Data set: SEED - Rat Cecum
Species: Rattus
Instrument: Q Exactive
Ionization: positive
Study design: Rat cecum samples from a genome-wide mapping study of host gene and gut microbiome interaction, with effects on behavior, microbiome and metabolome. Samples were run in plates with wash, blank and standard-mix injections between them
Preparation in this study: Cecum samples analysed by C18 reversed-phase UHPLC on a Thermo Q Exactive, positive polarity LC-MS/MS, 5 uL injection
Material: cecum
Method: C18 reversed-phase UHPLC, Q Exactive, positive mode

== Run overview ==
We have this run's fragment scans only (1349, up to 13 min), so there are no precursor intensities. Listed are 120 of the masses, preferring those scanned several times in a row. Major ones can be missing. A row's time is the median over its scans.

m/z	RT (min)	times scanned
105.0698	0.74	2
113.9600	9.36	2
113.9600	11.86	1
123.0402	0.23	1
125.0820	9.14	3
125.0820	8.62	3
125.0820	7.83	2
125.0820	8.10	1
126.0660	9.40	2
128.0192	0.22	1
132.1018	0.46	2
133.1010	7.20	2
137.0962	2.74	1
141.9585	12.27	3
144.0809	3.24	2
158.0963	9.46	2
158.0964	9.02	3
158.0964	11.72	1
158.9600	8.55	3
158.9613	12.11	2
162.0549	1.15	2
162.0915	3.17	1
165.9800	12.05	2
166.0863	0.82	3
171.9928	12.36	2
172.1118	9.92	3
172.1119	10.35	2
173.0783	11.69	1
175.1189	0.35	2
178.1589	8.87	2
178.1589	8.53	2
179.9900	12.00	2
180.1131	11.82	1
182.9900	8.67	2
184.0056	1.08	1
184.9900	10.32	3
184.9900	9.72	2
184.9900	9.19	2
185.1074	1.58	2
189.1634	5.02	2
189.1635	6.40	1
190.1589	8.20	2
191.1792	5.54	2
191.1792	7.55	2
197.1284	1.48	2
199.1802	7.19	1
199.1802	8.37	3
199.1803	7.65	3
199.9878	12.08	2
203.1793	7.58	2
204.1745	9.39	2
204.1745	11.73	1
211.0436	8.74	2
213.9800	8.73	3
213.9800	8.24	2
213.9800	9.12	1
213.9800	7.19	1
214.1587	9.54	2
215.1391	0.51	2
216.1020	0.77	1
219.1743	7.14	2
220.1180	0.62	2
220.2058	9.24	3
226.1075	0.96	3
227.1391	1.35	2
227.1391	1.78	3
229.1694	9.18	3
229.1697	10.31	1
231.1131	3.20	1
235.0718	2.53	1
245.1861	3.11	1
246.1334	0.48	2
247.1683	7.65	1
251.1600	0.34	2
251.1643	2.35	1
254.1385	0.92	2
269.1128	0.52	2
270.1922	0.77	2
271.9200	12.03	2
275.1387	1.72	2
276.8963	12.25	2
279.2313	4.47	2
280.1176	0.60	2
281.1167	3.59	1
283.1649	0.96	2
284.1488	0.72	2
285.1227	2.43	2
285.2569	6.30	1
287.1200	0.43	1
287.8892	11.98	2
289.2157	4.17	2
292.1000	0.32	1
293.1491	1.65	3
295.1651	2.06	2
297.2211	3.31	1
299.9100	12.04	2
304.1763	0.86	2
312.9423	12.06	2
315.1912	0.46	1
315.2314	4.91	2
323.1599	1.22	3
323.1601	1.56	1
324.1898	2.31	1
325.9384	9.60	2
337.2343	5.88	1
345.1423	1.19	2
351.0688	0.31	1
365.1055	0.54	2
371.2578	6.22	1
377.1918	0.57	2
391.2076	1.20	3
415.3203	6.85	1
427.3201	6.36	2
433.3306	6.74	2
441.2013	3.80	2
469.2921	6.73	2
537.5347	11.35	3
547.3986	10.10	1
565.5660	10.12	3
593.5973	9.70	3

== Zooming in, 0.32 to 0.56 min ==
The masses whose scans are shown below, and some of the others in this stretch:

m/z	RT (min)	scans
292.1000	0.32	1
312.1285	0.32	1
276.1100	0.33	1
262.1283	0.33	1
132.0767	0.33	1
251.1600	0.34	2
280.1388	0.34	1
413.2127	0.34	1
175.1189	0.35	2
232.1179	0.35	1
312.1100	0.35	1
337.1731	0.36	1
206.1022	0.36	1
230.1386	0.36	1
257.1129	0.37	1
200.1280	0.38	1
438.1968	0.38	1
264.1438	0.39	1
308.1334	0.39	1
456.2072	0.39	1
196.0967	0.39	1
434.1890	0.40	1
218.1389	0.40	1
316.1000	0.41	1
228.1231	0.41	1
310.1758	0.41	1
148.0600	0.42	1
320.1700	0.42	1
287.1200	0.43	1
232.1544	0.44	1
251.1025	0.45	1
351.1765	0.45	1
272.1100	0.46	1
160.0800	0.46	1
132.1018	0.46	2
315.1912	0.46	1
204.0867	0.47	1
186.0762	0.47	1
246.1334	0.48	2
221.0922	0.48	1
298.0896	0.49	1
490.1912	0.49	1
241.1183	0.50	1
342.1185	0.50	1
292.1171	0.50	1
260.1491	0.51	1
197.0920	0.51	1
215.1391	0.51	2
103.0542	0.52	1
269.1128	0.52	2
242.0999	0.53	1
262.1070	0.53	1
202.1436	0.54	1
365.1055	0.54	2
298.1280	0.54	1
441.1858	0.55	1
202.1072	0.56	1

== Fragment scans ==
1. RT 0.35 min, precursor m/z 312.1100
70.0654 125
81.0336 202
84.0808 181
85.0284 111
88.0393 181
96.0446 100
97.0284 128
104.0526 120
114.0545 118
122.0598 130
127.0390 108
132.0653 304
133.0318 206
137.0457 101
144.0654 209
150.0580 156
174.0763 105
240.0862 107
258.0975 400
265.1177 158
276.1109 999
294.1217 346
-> Precursor loses C6H10O5 to 150.0580. Fragments with one fitting formula: 144.0654 C6H10NO3+, 137.0457 C5H5N4O+, 132.0653 C5H10NO3+, 127.0390 C6H7O3+, 122.0598 C7H8NO+, 114.0545 C5H8NO2+, 97.0284 C5H5O2+, 96.0446 C5H6NO+, 88.0393 C3H6NO2+, 85.0284 C4H5O2+, 84.0808 C5H10N+, 81.0336 C5H5O+, 70.0654 C4H8N+. No formula scored well. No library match.

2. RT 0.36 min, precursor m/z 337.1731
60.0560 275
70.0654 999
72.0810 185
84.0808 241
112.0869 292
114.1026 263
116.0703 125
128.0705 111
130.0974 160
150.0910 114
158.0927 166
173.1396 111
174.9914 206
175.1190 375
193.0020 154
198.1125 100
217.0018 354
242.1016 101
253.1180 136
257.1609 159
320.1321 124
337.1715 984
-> Reads as calcium adduct ion (CaC14H33O4S+). (p = 0.54)

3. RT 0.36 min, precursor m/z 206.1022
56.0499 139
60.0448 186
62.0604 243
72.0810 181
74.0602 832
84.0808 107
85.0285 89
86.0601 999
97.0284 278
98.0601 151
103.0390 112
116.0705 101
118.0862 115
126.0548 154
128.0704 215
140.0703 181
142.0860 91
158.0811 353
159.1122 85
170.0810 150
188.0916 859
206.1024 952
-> The ion is C8H16NO5+. (p = 0.99). Likely class: Organooxygen compounds.
Assigned peaks: 56.0499 = C3H6N+ | 60.0448 = C2H6NO+ | 62.0604 = C2H8NO+ | 72.0810 = C4H10N+ | 74.0602 = C3H8NO+ | 84.0808 = C5H10N+ | 85.0285 = C4H5O2+ | 86.0601 = C4H8NO+ | 97.0284 = C5H5O2+ | 98.0601 = C5H8NO+ | 103.0390 = C4H7O3+ | 116.0705 = C5H10NO2+ | 118.0862 = C5H12NO2+ | 126.0548 = C6H8NO2+ | 128.0704 = C6H10NO2+ | 140.0703 = C7H10NO2+ | 142.0860 = C7H12NO2+ | 158.0811 = C7H12NO3+ | 170.0810 = C8H12NO3+ | 188.0916 = C8H14NO4+ | 206.1024 = C8H16NO5+ precursor

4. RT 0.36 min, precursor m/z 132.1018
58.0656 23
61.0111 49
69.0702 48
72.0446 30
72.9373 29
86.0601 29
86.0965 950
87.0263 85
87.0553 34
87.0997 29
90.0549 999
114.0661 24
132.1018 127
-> [M+H]+ of C6H13NO2; a weak lead is Leucine, CC(C)CC(N)C(=O)O or something close to it. (p = 0.54). Likely class: Carboxylic acids and derivatives.
Assigned peaks: 69.0702 = C5H9+ | 86.0965 = C5H12N+ | 90.0549 = C3H8NO2+ | 132.1018 = C6H14NO2+ precursor

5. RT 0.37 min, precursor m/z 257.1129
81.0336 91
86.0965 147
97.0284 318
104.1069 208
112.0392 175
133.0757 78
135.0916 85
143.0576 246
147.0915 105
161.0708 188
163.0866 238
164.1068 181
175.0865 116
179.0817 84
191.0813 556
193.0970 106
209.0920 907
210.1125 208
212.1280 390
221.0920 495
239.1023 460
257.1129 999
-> C11H17N2O5+; most likely C11H16N2O5 as [M+H]+. No structure assigned. (p = 0.82).
Assigned peaks: 81.0336 = C5H5O+ | 86.0965 = C5H12N+ | 97.0284 = C5H5O2+ | 104.1069 = C5H14NO+ | 112.0392 = C5H6NO2+ | 133.0757 = C8H9N2+ | 135.0916 = C8H11N2+ | 147.0915 = C9H11N2+ | 161.0708 = C9H9N2O+ | 163.0866 = C9H11N2O+ | 164.1068 = C10H14NO+ | 175.0865 = C10H11N2O+ | 179.0817 = C9H11N2O2+ | 191.0813 = C10H11N2O2+ | 193.0970 = C10H13N2O2+ | 209.0920 = C10H13N2O3+ | 221.0920 = C11H13N2O3+ | 239.1023 = C11H15N2O4+ | 257.1129 = C11H17N2O5+ precursor
Ranked candidates for C11H16N2O5 [M+H]+: 9% 6-(hydroxymethyl)-3-(pyridin-2-ylamino)oxane-2,4,5-triol, OCC1OC(O)C(Nc2ccccn2)C(O)C1O | 3% 2-(hydroxymethyl)-6-(pyrimidin-2-ylmethyl)oxane-3,4,5-triol, OCC1OC(Cc2ncccn2)C(O)C(O)C1O | 88% not listed

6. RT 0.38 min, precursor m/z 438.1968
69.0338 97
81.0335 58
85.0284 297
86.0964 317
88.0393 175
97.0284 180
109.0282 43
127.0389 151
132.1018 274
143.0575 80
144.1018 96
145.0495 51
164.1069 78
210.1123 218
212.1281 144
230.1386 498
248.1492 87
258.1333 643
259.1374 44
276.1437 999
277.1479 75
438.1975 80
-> The ion is C18H32NO11+. (p = 0.92).
Assigned peaks: 69.0338 = C4H5O+ | 81.0335 = C5H5O+ | 85.0284 = C4H5O2+ | 86.0964 = C5H12N+ | 88.0393 = C3H6NO2+ | 97.0284 = C5H5O2+ | 109.0282 = C6H5O2+ | 127.0389 = C6H7O3+ | 132.1018 = C6H14NO2+ | 144.1018 = C7H14NO2+ | 145.0495 = C6H9O4+ | 164.1069 = C10H14NO+ | 210.1123 = C11H16NO3+ | 212.1281 = C11H18NO3+ | 230.1386 = C11H20NO4+ | 248.1492 = C11H22NO5+ | 258.1333 = C12H20NO5+ | 276.1437 = C12H22NO6+ | 438.1975 = C18H32NO11+ precursor

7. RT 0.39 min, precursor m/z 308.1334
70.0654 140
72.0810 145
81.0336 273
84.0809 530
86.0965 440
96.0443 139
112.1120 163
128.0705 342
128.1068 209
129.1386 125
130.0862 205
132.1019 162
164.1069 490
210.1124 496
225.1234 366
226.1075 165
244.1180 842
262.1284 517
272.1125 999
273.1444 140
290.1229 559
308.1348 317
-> C12H22NO8+; most likely C12H21NO8 as [M+H]+. No structure assigned. (p = 0.94). Likely class: Carboxylic acids and derivatives.
Assigned peaks: 70.0654 = C4H8N+ | 72.0810 = C4H10N+ | 81.0336 = C5H5O+ | 84.0809 = C5H10N+ | 86.0965 = C5H12N+ | 96.0443 = C5H6NO+ | 112.1120 = C7H14N+ | 128.0705 = C6H10NO2+ | 128.1068 = C7H14NO+ | 130.0862 = C6H12NO2+ | 132.1019 = C6H14NO2+ | 164.1069 = C10H14NO+ | 210.1124 = C11H16NO3+ | 226.1075 = C11H16NO4+ | 244.1180 = C11H18NO5+ | 262.1284 = C11H20NO6+ | 272.1125 = C12H18NO6+ | 290.1229 = C12H20NO7+ | 308.1348 = C12H22NO8+ precursor

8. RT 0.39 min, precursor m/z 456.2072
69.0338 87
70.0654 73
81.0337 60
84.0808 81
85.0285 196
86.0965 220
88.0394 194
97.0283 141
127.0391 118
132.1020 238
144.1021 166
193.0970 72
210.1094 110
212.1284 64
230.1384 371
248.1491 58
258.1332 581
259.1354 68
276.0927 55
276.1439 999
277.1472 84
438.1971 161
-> The ion is C18H34NO12+. (p = 1.00).
Assigned peaks: 69.0338 = C4H5O+ | 70.0654 = C4H8N+ | 81.0337 = C5H5O+ | 84.0808 = C5H10N+ | 85.0285 = C4H5O2+ | 86.0965 = C5H12N+ | 88.0394 = C3H6NO2+ | 97.0283 = C5H5O2+ | 127.0391 = C6H7O3+ | 132.1020 = C6H14NO2+ | 144.1021 = C7H14NO2+ | 212.1284 = C11H18NO3+ | 230.1384 = C11H20NO4+ | 248.1491 = C11H22NO5+ | 258.1332 = C12H20NO5+ | 276.0927 = C7H18NO10+ | 276.1439 = C12H22NO6+ | 438.1971 = C18H32NO11+

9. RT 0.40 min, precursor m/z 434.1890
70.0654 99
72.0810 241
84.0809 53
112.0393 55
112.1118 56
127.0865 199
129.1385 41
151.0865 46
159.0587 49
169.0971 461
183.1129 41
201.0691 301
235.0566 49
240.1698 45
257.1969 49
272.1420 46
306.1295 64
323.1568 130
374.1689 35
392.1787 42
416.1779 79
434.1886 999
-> C17H32N5O4S2+; most likely C17H31N5O4S2 as [M+H]+. No structure assigned. (p = 0.87). Likely class: Carboxylic acids and derivatives.
Assigned peaks: 70.0654 = C4H8N+ | 72.0810 = C4H10N+ | 84.0809 = C5H10N+ | 112.0393 = C5H6NO2+ | 112.1118 = C7H14N+ | 127.0865 = C6H11N2O+ | 129.1385 = C7H17N2+ | 151.0865 = C8H11N2O+ | 159.0587 = C6H11N2OS+ | 169.0971 = C8H13N2O2+ | 183.1129 = C9H15N2O2+ | 240.1698 = C12H22N3O2+ | 257.1969 = C12H25N4O2+ | 272.1420 = C12H22N3O2S+ | 306.1295 = C12H24N3O2S2+ | 323.1568 = C12H27N4O2S2+ | 392.1787 = C15H30N5O3S2+ | 416.1779 = C17H30N5O3S2+ | 434.1886 = C17H32N5O4S2+ precursor

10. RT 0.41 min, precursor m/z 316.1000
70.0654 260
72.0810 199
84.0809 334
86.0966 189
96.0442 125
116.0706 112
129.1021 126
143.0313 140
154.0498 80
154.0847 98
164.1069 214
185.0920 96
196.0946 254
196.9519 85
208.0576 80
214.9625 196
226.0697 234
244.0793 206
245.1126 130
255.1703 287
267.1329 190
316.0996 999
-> [M+Na]+ of C11H19NO8; best candidate, uncertain: N-Acetylmuramic Acid, CC(=O)NC1C(O)OC(CO)C(O)C1OC(C)C(=O)O. (p = 0.56).
Assigned peaks: 70.0654 = C4H8N+ | 72.0810 = C4H10N+ | 84.0809 = C5H10N+ | 86.0966 = C5H12N+ | 96.0442 = C5H6NO+ | 116.0706 = C5H10NO2+ | 143.0313 = C4H8NaO4+ | 154.0498 = C7H8NO3+ | 154.0847 = C6H13NNaO2+ | 164.1069 = C10H14NO+ | 196.0946 = C8H15NNaO3+ | 208.0576 = C8H11NNaO4+ | 244.0793 = C8H15NNaO6+ | 316.0996 = C11H19NNaO8+ precursor
Ranked candidates for C11H19NO8 [M+Na]+: 60% N-Acetylmuramic Acid, CC(=O)NC1C(O)OC(CO)C(O)C1OC(C)C(=O)O | 40% not listed

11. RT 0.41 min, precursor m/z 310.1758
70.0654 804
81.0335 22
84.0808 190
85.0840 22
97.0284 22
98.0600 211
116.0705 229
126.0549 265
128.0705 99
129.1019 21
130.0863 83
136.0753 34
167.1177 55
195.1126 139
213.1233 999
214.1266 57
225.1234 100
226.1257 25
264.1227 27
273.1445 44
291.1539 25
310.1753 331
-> [M+H]+ of C15H23N3O4; probably Pro-Pro-Pro, O=C(O)C1CCCN1C(=O)C1CCCN1C(=O)C1CCCN1 or a near isomer. (p = 0.77). Likely class: Polypeptides.
Assigned peaks: 70.0654 = C4H8N+ | 84.0808 = C5H10N+ | 98.0600 = C5H8NO+ | 116.0705 = C5H10NO2+ | 126.0549 = C6H8NO2+ | 128.0705 = C6H10NO2+ | 130.0863 = C6H12NO2+ | 167.1177 = C9H15N2O+ | 195.1126 = C10H15N2O2+ | 213.1233 = C10H17N2O3+ | 225.1234 = C11H17N2O3+ | 310.1753 = C15H24N3O4+ precursor

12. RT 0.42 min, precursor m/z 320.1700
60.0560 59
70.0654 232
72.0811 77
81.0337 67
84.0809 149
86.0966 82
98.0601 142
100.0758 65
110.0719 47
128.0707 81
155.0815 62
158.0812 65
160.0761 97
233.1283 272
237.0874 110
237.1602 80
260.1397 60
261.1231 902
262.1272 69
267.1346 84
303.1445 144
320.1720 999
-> [M+H]+ of C15H21N5O3; a weak lead is N=C(N)NCCCC1NC(=O)C(Cc2ccc(O)cc2)NC1=O or something close to it. (p = 0.59).
Assigned peaks: 70.0654 = C4H8N+ | 72.0811 = C4H10N+ | 81.0337 = C5H5O+ | 84.0809 = C5H10N+ | 86.0966 = C5H12N+ | 98.0601 = C5H8NO+ | 100.0758 = C5H10NO+ | 110.0719 = C5H8N3+ | 128.0707 = C6H10NO2+ | 155.0815 = C7H11N2O2+ | 158.0812 = C7H12NO3+ | 160.0761 = C10H10NO+ | 233.1283 = C13H17N2O2+ | 237.1602 = C13H21N2O2+ | 260.1397 = C14H18N3O2+ | 261.1231 = C14H17N2O3+ | 303.1445 = C15H19N4O3+ | 320.1720 = C15H22N5O3+ precursor

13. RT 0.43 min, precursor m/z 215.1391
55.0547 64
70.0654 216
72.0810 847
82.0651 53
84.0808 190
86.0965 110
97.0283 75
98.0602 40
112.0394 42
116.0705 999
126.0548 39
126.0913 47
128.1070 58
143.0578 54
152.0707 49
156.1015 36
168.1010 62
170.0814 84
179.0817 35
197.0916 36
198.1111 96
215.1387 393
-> Tentative: Valylproline (C10H18N2O3, [M+H]+), CC(C)C(N)C(=O)N1CCCC1C(=O)O, or a close isomer. Compound class: Carboxylic acids and derivatives.
Assigned peaks: 55.0547 = C4H7+ | 70.0654 = C4H8N+ | 72.0810 = C4H10N+ | 84.0808 = C5H10N+ | 86.0965 = C5H12N+ | 116.0705 = C5H10NO2+ | 152.0707 = C8H10NO2+ | 170.0814 = C8H12NO3+ | 215.1387 = C10H19N2O3+ precursor

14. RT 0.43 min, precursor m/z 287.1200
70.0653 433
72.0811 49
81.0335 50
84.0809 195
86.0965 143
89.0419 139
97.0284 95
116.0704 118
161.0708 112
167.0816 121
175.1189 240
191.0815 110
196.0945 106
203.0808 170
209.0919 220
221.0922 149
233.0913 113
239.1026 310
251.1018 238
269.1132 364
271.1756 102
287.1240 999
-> Fragments with one fitting formula: 116.0704 C5H10NO2+, 86.0965 C5H12N+, 84.0809 C5H10N+, 81.0335 C5H5O+, 72.0811 C4H10N+, 70.0653 C4H8N+. No formula scored well. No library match.

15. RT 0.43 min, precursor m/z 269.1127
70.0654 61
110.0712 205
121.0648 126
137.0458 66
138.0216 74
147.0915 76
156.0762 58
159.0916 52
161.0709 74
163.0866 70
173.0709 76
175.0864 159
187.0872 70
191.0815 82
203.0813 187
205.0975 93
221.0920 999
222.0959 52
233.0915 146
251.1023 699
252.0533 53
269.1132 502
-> The ion is C12H17N2O5+. (p = 1.00).
Assigned peaks: 70.0654 = C4H8N+ | 121.0648 = C8H9O+ | 147.0915 = C9H11N2+ | 159.0916 = C10H11N2+ | 161.0709 = C9H9N2O+ | 163.0866 = C9H11N2O+ | 173.0709 = C10H9N2O+ | 175.0864 = C10H11N2O+ | 187.0872 = C11H11N2O+ | 191.0815 = C10H11N2O2+ | 203.0813 = C11H11N2O2+ | 205.0975 = C11H13N2O2+ | 221.0920 = C11H13N2O3+ | 233.0915 = C12H13N2O3+ | 251.1023 = C12H15N2O4+ | 269.1132 = C12H17N2O5+ precursor

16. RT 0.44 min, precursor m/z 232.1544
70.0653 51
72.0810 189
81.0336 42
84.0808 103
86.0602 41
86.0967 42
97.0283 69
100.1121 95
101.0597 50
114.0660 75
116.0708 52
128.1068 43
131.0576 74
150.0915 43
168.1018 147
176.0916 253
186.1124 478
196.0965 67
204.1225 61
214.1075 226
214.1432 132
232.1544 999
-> The ion is C11H22NO4+. (p = 0.98).
Assigned peaks: 70.0653 = C4H8N+ | 72.0810 = C4H10N+ | 81.0336 = C5H5O+ | 84.0808 = C5H10N+ | 86.0602 = C4H8NO+ | 86.0967 = C5H12N+ | 97.0283 = C5H5O2+ | 100.1121 = C6H14N+ | 101.0597 = C5H9O2+ | 116.0708 = C5H10NO2+ | 128.1068 = C7H14NO+ | 150.0915 = C9H12NO+ | 168.1018 = C9H14NO2+ | 176.0916 = C7H14NO4+ | 186.1124 = C9H16NO3+ | 204.1225 = C9H18NO4+ | 214.1432 = C11H20NO3+ | 232.1544 = C11H22NO4+ precursor

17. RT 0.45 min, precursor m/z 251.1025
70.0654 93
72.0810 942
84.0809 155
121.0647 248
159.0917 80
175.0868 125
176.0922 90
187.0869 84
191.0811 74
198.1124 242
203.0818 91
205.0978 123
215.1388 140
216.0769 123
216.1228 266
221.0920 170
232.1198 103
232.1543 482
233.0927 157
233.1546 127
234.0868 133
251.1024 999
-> Best ion formula, uncertain: C12H15N2O4+. (p = 0.86).
Assigned peaks: 70.0654 = C4H8N+ | 72.0810 = C4H10N+ | 84.0809 = C5H10N+ | 121.0647 = C8H9O+ | 159.0917 = C10H11N2+ | 175.0868 = C10H11N2O+ | 187.0869 = C11H11N2O+ | 191.0811 = C10H11N2O2+ | 203.0818 = C11H11N2O2+ | 205.0978 = C11H13N2O2+ | 221.0920 = C11H13N2O3+ | 233.0927 = C12H13N2O3+ | 251.1024 = C12H15N2O4+ precursor

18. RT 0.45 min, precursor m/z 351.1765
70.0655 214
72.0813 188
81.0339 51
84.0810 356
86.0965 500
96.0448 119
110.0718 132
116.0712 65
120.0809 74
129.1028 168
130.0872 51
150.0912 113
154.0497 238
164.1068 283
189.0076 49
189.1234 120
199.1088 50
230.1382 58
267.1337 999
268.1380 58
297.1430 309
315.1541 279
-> C14H27N2O8+; most likely C14H26N2O8 as [M+H]+. No structure assigned. (p = 0.94). Likely class: Carboxylic acids and derivatives.
Assigned peaks: 70.0655 = C4H8N+ | 72.0813 = C4H10N+ | 81.0339 = C5H5O+ | 84.0810 = C5H10N+ | 86.0965 = C5H12N+ | 96.0448 = C5H6NO+ | 116.0712 = C5H10NO2+ | 120.0809 = C8H10N+ | 129.1028 = C6H13N2O+ | 150.0912 = C9H12NO+ | 154.0497 = C7H8NO3+ | 164.1068 = C10H14NO+ | 189.1234 = C8H17N2O3+ | 230.1382 = C11H20NO4+ | 267.1337 = C13H19N2O4+ | 315.1541 = C14H23N2O6+
Ranked candidates for C14H26N2O8 [M+H]+: 10% CC(C)CC(NCC(=O)C(O)C(O)C(O)CO)C(=O)NCC(=O)O (in silico) | 3% CC(C)CC(NC(C=O)C(O)C(O)C(O)CO)C(=O)NCC(=O)O (in silico) | 87% not listed

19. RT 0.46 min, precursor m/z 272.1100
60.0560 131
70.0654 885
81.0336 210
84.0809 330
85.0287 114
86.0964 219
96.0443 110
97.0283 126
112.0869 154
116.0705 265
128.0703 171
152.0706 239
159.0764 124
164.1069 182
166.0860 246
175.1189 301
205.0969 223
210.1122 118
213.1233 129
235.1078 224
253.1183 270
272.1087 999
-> Best ion formula, uncertain: C10H19NNaO6+. Another ion of the same compound would help confirm this. (p = 0.88).
Assigned peaks: 70.0654 = C4H8N+ | 81.0336 = C5H5O+ | 84.0809 = C5H10N+ | 85.0287 = C4H5O2+ | 86.0964 = C5H12N+ | 96.0443 = C5H6NO+ | 97.0283 = C5H5O2+ | 116.0705 = C5H10NO2+ | 128.0703 = C6H10NO2+ | 152.0706 = C8H10NO2+ | 166.0860 = C9H12NO2+ | 272.1087 = C10H19NNaO6+ precursor

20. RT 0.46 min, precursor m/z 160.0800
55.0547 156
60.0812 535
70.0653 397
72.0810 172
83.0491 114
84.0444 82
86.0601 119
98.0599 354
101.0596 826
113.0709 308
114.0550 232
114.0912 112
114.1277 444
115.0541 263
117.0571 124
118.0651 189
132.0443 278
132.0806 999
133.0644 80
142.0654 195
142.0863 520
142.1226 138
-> Fragments with one fitting formula: 114.0912 C6H12NO+, 98.0599 C5H8NO+, 86.0601 C4H8NO+, 84.0444 C4H6NO+, 83.0491 C5H7O+, 72.0810 C4H10N+, 70.0653 C4H8N+, 60.0812 C3H10N+, 55.0547 C4H7+. No formula scored well. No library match.

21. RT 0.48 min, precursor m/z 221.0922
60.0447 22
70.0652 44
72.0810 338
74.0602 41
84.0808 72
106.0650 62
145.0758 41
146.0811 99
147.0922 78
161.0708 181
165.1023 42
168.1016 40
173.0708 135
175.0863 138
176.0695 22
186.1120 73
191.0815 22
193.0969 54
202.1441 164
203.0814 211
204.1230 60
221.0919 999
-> The ion is C11H13N2O3+. (p = 0.96).
Assigned peaks: 60.0447 = C2H6NO+ | 70.0652 = C4H8N+ | 74.0602 = C3H8NO+ | 84.0808 = C5H10N+ | 106.0650 = C7H8N+ | 145.0758 = C9H9N2+ | 147.0922 = C9H11N2+ | 161.0708 = C9H9N2O+ | 165.1023 = C9H13N2O+ | 173.0708 = C10H9N2O+ | 175.0863 = C10H11N2O+ | 176.0695 = C10H10NO2+ | 191.0815 = C10H11N2O2+ | 193.0969 = C10H13N2O2+ | 203.0814 = C11H11N2O2+ | 221.0919 = C11H13N2O3+ precursor

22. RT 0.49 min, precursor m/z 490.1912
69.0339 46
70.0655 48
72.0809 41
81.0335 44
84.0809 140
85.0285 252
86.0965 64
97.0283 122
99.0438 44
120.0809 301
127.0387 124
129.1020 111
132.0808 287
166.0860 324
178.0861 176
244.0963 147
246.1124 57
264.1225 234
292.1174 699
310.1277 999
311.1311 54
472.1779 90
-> The ion is C21H32NO12+. (p = 1.00). Likely class: Carboxylic acids and derivatives.
Assigned peaks: 69.0339 = C4H5O+ | 70.0655 = C4H8N+ | 72.0809 = C4H10N+ | 81.0335 = C5H5O+ | 84.0809 = C5H10N+ | 85.0285 = C4H5O2+ | 86.0965 = C5H12N+ | 97.0283 = C5H5O2+ | 99.0438 = C5H7O2+ | 120.0809 = C8H10N+ | 127.0387 = C6H7O3+ | 132.0808 = C9H10N+ | 166.0860 = C9H12NO2+ | 178.0861 = C10H12NO2+ | 244.0963 = C14H14NO3+ | 246.1124 = C14H16NO3+ | 264.1225 = C14H18NO4+ | 292.1174 = C15H18NO5+ | 310.1277 = C15H20NO6+

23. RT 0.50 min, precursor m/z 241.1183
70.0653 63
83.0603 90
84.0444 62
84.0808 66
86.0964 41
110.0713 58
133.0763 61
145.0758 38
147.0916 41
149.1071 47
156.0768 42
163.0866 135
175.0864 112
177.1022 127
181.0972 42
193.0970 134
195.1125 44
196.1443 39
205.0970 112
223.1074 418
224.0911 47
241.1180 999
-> The ion is C11H17N2O4+. May be an in-source fragment. (p = 1.00).
Assigned peaks: 70.0653 = C4H8N+ | 83.0603 = C4H7N2+ | 84.0444 = C4H6NO+ | 84.0808 = C5H10N+ | 86.0964 = C5H12N+ | 133.0763 = C8H9N2+ | 145.0758 = C9H9N2+ | 147.0916 = C9H11N2+ | 149.1071 = C9H13N2+ | 163.0866 = C9H11N2O+ | 175.0864 = C10H11N2O+ | 177.1022 = C10H13N2O+ | 181.0972 = C9H13N2O2+ | 193.0970 = C10H13N2O2+ | 195.1125 = C10H15N2O2+ | 205.0970 = C11H13N2O2+ | 223.1074 = C11H15N2O3+ | 224.0911 = C11H14NO4+ | 241.1180 = C11H17N2O4+ precursor

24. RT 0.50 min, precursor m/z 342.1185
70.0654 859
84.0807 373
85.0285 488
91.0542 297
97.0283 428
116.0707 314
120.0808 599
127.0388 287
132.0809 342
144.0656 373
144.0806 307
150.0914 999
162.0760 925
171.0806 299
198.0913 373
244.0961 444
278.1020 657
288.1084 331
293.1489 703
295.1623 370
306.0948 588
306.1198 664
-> Formula C15H19NO8 ([M+H]+), rings plus double bonds: 7. No structure assigned.
Assigned peaks: 70.0654 = C4H8N+ | 84.0807 = C5H10N+ | 85.0285 = C4H5O2+ | 91.0542 = C7H7+ | 97.0283 = C5H5O2+ | 116.0707 = C5H10NO2+ | 120.0808 = C8H10N+ | 127.0388 = C6H7O3+ | 132.0809 = C9H10N+ | 144.0656 = C6H10NO3+ | 144.0806 = C10H10N+ | 150.0914 = C9H12NO+ | 162.0760 = C6H12NO4+ | 171.0806 = C12H11O+ | 198.0913 = C13H12NO+ | 244.0961 = C14H14NO3+ | 278.1020 = C14H16NO5+ | 288.1084 = C12H18NO7+

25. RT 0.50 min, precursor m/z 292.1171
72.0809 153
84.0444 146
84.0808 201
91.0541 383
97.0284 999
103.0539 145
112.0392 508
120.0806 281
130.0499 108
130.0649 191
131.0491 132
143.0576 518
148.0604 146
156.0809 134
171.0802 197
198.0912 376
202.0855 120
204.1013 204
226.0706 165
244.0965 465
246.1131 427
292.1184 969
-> Best ion formula, uncertain: C15H18NO5+. (p = 0.78).
Assigned peaks: 72.0809 = C4H10N+ | 84.0444 = C4H6NO+ | 84.0808 = C5H10N+ | 91.0541 = C7H7+ | 97.0284 = C5H5O2+ | 103.0539 = C8H7+ | 112.0392 = C5H6NO2+ | 120.0806 = C8H10N+ | 130.0499 = C5H8NO3+ | 130.0649 = C9H8N+ | 131.0491 = C9H7O+ | 148.0604 = C5H10NO4+ | 156.0809 = C11H10N+ | 171.0802 = C12H11O+ | 198.0912 = C13H12NO+ | 202.0855 = C12H12NO2+ | 204.1013 = C12H14NO2+ | 226.0706 = C10H12NO5+ | 244.0965 = C14H14NO3+ | 246.1131 = C14H16NO3+ | 292.1184 = C15H18NO5+ precursor

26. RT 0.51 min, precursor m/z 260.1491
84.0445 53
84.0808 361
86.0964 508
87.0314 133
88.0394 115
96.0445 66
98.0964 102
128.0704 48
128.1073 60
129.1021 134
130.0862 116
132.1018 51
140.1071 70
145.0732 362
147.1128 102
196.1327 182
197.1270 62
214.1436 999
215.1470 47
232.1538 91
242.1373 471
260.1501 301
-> The ion is C12H22NO5+. (p = 0.98). Likely class: Carboxylic acids and derivatives.
Assigned peaks: 84.0445 = C4H6NO+ | 84.0808 = C5H10N+ | 86.0964 = C5H12N+ | 88.0394 = C3H6NO2+ | 96.0445 = C5H6NO+ | 98.0964 = C6H12N+ | 128.0704 = C6H10NO2+ | 128.1073 = C7H14NO+ | 130.0862 = C6H12NO2+ | 132.1018 = C6H14NO2+ | 140.1071 = C8H14NO+ | 196.1327 = C11H18NO2+ | 214.1436 = C11H20NO3+ | 232.1538 = C11H22NO4+ | 260.1501 = C12H22NO5+ precursor

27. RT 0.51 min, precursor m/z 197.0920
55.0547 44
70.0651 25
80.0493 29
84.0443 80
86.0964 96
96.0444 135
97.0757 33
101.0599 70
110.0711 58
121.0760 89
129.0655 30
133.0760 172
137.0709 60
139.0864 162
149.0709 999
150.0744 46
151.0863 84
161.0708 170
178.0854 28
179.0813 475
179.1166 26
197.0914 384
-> The ion is C9H13N2O3+. (p = 0.98).
Assigned peaks: 55.0547 = C4H7+ | 84.0443 = C4H6NO+ | 96.0444 = C5H6NO+ | 101.0599 = C5H9O2+ | 121.0760 = C7H9N2+ | 133.0760 = C8H9N2+ | 137.0709 = C7H9N2O+ | 139.0864 = C7H11N2O+ | 149.0709 = C8H9N2O+ | 151.0863 = C8H11N2O+ | 161.0708 = C9H9N2O+ | 179.0813 = C9H11N2O2+ | 197.0914 = C9H13N2O3+ precursor

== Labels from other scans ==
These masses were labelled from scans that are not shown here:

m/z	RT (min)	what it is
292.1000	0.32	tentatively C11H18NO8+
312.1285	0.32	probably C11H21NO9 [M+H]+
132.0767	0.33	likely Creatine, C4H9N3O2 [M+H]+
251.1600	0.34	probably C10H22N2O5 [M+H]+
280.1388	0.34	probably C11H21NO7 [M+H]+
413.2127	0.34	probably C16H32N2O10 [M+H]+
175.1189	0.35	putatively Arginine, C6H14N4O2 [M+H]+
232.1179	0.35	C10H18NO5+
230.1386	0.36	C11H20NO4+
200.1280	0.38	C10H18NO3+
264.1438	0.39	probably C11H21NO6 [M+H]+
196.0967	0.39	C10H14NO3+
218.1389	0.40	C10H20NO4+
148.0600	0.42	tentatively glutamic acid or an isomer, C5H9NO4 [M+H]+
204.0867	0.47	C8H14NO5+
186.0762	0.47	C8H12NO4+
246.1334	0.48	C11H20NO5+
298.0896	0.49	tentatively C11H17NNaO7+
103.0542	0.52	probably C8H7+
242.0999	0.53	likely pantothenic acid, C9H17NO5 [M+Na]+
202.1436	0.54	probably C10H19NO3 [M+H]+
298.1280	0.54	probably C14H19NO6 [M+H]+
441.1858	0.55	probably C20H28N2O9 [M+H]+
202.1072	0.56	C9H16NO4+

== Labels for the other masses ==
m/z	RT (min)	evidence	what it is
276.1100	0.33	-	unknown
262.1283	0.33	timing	probably [M+H-H2O]+ of the molecule that gives 280.1388 (C11H21NO7)
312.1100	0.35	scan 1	unknown
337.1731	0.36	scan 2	probably a calcium adduct ion
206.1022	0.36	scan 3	C8H16NO5+
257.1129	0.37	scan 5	probably C11H16N2O5 [M+H]+
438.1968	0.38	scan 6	C18H32NO11+
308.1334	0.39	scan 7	probably C12H21NO8 [M+H]+
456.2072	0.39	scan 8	C18H34NO12+
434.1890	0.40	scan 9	probably C17H31N5O4S2 [M+H]+
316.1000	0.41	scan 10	tentatively N-Acetylmuramic Acid, C11H19NO8 [M+Na]+
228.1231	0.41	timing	probably [M+H-2H2O]+ of the molecule that gives 264.1438 (C11H21NO6)
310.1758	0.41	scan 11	likely Pro-Pro-Pro or an isomer, C15H23N3O4 [M+H]+
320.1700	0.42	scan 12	tentatively N=C(N)NCCCC1NC(=O)C(Cc2ccc(O)cc2)NC1=O or an isomer, C15H21N5O3 [M+H]+
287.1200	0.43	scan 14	unknown
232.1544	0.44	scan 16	C11H22NO4+
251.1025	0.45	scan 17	tentatively C12H15N2O4+
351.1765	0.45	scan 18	probably C14H26N2O8 [M+H]+
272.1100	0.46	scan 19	tentatively C10H19NNaO6+
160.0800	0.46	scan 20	unknown
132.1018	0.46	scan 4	tentatively Leucine or an isomer, C6H13NO2 [M+H]+
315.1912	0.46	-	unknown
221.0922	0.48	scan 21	C11H13N2O3+
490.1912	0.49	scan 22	C21H32NO12+
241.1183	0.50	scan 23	C11H17N2O4+
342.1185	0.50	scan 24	probably C15H19NO8 [M+H]+
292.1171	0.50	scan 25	tentatively C15H18NO5+
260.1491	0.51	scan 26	C12H22NO5+
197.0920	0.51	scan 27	C9H13N2O3+
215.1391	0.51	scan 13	tentatively Valylproline or an isomer, C10H18N2O3 [M+H]+
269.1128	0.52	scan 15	C12H17N2O5+
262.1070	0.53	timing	probably [M+H-2H2O]+ of the molecule that gives 298.1280 (C14H19NO6)
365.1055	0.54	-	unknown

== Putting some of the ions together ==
- At 0.34 min, 2 masses probably come from one molecule, C11H21NO7: 280.1388 [M+H]+ and 262.1283 [M+H-H2O]+.
- At 0.39 min, 2 masses probably come from one molecule, C11H21NO6: 264.1438 [M+H]+ and 228.1231 [M+H-2H2O]+.
- At 0.54 min, 2 masses probably come from one molecule, C14H19NO6: 298.1280 [M+H]+ and 262.1070 [M+H-2H2O]+.